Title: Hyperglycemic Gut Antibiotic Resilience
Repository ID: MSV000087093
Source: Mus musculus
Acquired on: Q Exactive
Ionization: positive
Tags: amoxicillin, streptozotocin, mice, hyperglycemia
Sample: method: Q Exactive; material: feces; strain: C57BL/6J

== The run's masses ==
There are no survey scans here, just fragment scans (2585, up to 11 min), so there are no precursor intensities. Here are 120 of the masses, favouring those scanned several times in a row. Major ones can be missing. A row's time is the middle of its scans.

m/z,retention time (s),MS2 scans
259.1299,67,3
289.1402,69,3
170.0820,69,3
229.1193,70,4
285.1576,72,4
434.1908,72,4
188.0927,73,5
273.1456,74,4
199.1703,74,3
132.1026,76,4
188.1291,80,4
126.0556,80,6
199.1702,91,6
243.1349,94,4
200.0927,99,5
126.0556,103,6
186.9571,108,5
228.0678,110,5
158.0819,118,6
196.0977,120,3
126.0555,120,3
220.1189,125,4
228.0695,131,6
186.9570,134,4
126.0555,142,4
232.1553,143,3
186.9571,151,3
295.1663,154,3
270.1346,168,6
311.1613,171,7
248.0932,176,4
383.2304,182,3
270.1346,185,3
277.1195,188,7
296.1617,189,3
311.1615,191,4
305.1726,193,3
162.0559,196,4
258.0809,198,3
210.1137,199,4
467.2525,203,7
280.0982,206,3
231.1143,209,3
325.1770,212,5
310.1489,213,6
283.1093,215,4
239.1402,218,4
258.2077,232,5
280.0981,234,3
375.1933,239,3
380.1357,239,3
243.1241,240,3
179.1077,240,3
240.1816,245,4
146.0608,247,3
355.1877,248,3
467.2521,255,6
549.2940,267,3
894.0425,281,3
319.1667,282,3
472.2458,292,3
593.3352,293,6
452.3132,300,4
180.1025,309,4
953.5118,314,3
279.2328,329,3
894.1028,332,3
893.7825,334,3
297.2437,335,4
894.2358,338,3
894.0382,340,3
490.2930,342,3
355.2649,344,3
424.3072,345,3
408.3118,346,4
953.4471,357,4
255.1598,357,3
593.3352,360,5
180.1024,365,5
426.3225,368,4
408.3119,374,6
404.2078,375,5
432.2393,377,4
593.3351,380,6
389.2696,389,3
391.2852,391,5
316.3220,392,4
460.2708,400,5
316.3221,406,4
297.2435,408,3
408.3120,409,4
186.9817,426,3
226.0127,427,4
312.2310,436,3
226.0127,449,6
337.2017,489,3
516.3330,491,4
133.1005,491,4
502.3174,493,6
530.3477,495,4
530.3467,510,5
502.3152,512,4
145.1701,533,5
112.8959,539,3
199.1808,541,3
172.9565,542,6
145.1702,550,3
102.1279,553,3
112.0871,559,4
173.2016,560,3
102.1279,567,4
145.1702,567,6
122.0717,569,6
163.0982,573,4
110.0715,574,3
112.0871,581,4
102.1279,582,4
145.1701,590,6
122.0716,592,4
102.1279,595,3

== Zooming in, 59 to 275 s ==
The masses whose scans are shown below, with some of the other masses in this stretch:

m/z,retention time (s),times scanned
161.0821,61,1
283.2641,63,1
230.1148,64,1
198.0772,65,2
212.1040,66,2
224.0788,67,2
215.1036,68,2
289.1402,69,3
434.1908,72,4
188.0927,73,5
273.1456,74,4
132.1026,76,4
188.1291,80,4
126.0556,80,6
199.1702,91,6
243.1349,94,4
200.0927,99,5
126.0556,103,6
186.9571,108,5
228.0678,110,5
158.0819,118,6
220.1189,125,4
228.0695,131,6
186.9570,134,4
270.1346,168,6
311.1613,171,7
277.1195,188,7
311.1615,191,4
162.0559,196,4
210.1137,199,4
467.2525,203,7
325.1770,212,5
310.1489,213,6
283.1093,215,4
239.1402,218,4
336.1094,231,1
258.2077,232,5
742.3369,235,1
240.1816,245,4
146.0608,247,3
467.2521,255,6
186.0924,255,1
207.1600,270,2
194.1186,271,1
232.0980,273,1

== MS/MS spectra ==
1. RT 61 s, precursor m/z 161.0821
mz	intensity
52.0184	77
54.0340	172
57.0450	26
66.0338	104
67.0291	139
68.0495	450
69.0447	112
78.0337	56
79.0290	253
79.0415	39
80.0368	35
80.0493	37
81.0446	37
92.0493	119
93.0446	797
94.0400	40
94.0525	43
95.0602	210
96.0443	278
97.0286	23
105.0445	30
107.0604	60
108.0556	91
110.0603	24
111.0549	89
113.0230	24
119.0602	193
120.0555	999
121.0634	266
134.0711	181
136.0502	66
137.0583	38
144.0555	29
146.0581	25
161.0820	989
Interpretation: Ion formula C8H9N4+; adduct and structure open.

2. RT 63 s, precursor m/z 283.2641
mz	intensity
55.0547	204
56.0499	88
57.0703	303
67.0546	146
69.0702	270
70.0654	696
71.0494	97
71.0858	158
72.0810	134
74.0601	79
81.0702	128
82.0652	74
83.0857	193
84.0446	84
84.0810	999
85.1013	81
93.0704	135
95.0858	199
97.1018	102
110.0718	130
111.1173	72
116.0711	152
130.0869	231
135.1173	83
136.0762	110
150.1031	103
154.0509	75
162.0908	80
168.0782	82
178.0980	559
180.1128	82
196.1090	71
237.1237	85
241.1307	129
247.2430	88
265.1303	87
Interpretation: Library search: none. No confident formula. Low-mass fragments fit 95.0858 C7H11+, 70.0654 C4H8N+, 69.0702 C5H9+, 57.0703 C4H9+, 55.0547 C4H7+. Often a marker: 70.0654 (proline immonium); isomers are possible.

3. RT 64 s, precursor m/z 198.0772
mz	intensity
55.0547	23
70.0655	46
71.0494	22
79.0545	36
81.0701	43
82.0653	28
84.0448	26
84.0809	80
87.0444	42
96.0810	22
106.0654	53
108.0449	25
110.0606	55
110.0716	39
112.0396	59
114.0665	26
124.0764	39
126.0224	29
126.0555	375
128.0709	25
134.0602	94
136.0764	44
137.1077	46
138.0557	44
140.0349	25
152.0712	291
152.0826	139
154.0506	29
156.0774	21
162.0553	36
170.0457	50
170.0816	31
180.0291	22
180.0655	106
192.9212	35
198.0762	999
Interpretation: Assigned ions: 180.0655 C9H10NO3+, 152.0712 C8H10NO2+, 134.0602 C8H8NO+, 126.0555 C6H8NO2+. Ion formula C9H12NO4+; adduct and structure open.

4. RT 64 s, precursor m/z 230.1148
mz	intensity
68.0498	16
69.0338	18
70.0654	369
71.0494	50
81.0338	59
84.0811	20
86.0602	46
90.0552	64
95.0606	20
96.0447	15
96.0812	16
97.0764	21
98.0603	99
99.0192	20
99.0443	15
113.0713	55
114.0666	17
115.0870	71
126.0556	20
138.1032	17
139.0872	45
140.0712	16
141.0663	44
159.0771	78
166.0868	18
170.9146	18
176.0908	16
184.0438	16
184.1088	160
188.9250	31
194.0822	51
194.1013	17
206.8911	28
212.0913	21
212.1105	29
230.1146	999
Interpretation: Ion formula C9H16N3O4+; adduct and structure open.

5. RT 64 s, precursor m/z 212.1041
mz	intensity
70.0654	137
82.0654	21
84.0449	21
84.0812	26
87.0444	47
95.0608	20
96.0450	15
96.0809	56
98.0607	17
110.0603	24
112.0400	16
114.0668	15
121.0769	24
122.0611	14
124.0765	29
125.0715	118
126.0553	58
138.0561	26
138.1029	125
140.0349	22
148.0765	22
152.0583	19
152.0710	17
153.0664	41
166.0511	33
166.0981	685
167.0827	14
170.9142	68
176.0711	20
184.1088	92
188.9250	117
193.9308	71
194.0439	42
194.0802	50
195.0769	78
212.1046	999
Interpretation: Assigned ions: 166.0981 C8H12N3O+, 70.0654 C4H8N+. Ion formula C9H14N3O3+; adduct and structure open.

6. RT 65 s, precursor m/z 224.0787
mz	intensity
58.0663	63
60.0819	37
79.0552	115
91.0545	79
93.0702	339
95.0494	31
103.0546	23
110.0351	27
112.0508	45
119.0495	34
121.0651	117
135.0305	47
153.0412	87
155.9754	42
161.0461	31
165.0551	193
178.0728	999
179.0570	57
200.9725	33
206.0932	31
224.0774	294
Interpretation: C8H10N5O3+; most likely C8H9N5O3 as [M+H]+. No structure assigned.
Candidates for C8H9N5O3 [M+H]+, with the chance of each:
- 2-[(6-oxo-1,7-dihydropurin-2-yl)amino]propanoic acid, CC(Nc1nc2nc[nH]c2c(=O)[nH]1)C(=O)O: 0.49
- N2-Carboxyethyl-guanine, O=C(O)CCNc1nc2nc[nH]c2c(=O)[nH]1: 0.08
- other: 0.43

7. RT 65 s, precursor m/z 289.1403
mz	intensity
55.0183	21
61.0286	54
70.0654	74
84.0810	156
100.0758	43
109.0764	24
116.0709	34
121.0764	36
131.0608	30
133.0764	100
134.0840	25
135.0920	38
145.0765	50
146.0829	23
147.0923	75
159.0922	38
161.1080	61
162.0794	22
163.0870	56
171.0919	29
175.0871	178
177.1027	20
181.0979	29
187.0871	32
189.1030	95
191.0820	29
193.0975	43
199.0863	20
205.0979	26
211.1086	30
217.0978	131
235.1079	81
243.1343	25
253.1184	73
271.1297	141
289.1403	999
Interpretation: C12H21N2O6+; most likely C12H20N2O6 as [M+H]+. No structure assigned. Class: Diazines.

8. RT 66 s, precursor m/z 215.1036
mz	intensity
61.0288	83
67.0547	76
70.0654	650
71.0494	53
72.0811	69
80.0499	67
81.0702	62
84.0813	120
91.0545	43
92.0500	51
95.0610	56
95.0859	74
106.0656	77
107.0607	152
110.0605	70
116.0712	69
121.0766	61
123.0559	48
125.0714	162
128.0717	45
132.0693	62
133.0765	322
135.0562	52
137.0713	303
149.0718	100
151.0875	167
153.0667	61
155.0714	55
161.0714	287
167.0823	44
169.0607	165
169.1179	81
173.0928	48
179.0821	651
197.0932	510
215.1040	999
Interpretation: Fragment formulas: 197.0932 C9H13N2O3+, 179.0821 C9H11N2O2+, 70.0654 C4H8N+. C9H15N2O4+; most likely C9H14N2O4 as [M+H]+. No structure assigned.

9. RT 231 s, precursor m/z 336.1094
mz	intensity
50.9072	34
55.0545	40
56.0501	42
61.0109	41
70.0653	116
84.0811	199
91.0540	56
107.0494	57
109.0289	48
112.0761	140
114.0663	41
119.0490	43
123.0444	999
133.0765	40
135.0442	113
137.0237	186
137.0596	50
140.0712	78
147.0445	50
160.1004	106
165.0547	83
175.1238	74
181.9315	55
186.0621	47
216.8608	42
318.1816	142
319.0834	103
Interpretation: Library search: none. Ranked ion formulas (unconfirmed): C16H18NO7+, score 0.78. Precursor loses NH3 to 319.0834. Low-mass fragments fit 91.0540 C7H7+, 84.0811 C5H10N+, 70.0653 C4H8N+. Often a marker: 84.0811 (lysine or pipecolate immonium); isomers are possible.

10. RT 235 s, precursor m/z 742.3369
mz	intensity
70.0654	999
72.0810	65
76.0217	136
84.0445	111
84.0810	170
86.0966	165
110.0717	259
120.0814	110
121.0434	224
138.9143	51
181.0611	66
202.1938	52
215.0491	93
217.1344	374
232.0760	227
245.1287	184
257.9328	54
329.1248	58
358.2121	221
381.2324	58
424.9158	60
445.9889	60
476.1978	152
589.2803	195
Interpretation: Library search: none. No confident formula. Low-mass fragments fit 120.0814 C8H10N+, 86.0966 C5H12N+, 84.0810 C5H10N+, 84.0445 C4H6NO+, 70.0654 C4H8N+. Often a marker: 86.0966 (leucine or isoleucine immonium), 84.0810 (lysine or pipecolate immonium), 70.0654 (proline immonium); isomers are possible.

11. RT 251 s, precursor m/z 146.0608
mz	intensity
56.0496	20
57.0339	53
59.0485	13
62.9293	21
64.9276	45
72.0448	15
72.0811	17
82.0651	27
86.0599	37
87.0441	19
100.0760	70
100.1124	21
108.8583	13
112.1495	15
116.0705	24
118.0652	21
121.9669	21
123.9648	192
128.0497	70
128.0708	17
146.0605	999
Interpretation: Ion formula C9H8NO+; adduct and structure open.

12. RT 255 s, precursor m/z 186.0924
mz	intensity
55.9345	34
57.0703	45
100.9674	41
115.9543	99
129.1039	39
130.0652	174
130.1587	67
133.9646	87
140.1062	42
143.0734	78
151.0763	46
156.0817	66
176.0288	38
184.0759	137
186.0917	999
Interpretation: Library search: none. No confident formula. Precursor loses CH2O to 156.0817. Low-mass fragments fit 156.0817 C11H10N+, 130.0652 C9H8N+. Often a marker: 130.0652 (indole methylene); isomers are possible.

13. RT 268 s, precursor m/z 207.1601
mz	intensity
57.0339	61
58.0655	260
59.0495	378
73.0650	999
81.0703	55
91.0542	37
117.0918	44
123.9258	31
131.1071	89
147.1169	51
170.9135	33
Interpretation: Fragments: 131.1071 C7H15O2+, 73.0650 C4H9O+, 59.0495 C3H7O+. C10H23O4+; most likely C10H22O4 as [M+H]+. No structure assigned.
Candidates for C10H22O4 [M+H]+, with the chance of each:
- COCC(C)OCC(C)OCC(C)O: 0.44
- 2-[2-(2-methoxypropoxy)propoxy]propan-1-ol, COC(C)COC(C)COC(C)CO: 0.04
- other: 0.52

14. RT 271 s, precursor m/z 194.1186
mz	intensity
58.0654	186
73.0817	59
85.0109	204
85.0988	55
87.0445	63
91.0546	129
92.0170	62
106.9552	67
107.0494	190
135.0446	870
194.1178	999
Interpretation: Peaks explained: 135.0446 C8H7O2+, 107.0494 C7H7O+, 91.0546 C7H7+, 58.0654 C3H8N+. [M]+ of C11H16NO2; best candidate, uncertain: (4-carboxyphenyl)methyl-trimethylazanium, C[N+](C)(C)Cc1ccc(C(=O)O)cc1.
Candidates for C11H16NO2 [M]+, with the chance of each:
- (4-carboxyphenyl)methyl-trimethylazanium, C[N+](C)(C)Cc1ccc(C(=O)O)cc1: 0.54
- (3-carboxyphenyl)methyl-trimethylazanium, C[N+](C)(C)Cc1cccc(C(=O)O)c1: 0.06
- other: 0.40

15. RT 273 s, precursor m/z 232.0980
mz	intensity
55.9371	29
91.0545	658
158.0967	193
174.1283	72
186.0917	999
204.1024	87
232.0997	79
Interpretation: C13H14NO3+; most likely C13H13NO3 as [M+H]+. No structure assigned.
Candidates for C13H13NO3 [M+H]+, with the chance of each:
- O=C(O)C(Cc1ccccc1)N1CC=CC1=O (in silico): 0.09
- O=C(O)C1CCC(=O)N1C=Cc1ccccc1 (in silico): 0.04
- 1-benzyl-3-oxa-8-azabicyclo[3.2.1]octane-2,4-dione, O=C1OC(=O)C2(Cc3ccccc3)CCC1N2: 0.04
- other: 0.83

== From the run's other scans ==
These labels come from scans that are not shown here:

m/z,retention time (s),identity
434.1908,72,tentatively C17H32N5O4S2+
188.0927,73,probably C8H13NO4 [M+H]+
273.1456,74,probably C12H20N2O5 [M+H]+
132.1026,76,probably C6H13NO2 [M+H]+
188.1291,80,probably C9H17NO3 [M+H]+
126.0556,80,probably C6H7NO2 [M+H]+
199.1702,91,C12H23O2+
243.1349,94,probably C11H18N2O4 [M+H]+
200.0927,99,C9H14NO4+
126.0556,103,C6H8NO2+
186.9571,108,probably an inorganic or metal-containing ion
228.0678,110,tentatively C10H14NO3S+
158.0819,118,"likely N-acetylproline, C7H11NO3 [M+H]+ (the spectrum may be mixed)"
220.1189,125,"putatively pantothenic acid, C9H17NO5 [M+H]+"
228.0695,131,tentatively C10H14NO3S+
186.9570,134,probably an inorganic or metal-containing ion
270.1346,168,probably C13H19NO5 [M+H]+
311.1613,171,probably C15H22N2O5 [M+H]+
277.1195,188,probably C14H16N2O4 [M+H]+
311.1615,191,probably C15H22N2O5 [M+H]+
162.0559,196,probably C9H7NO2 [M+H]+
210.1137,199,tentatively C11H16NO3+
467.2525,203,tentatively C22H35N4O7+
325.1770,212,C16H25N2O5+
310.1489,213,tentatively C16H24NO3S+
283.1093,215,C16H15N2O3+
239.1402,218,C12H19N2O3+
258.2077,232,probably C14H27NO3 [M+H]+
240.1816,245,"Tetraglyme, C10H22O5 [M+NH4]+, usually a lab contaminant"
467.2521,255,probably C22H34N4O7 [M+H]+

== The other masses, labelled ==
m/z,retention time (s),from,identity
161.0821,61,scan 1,C8H9N4+
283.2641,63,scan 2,no label
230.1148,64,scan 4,C9H16N3O4+
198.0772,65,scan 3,C9H12NO4+
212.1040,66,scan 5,C9H14N3O3+
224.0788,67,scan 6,probably C8H9N5O3 [M+H]+
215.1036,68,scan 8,probably C9H14N2O4 [M+H]+
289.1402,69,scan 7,probably C12H20N2O6 [M+H]+
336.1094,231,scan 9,no label
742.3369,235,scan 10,no label
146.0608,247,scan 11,probably C9H8NO+
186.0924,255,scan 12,no label
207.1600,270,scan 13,probably C10H22O4 [M+H]+
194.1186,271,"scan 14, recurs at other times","tentatively (4-carboxyphenyl)methyl-trimethylazanium, C11H16NO2 [M]+, usually a lab contaminant (perhaps background, or a peak's tail)"
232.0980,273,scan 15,probably C13H13NO3 [M+H]+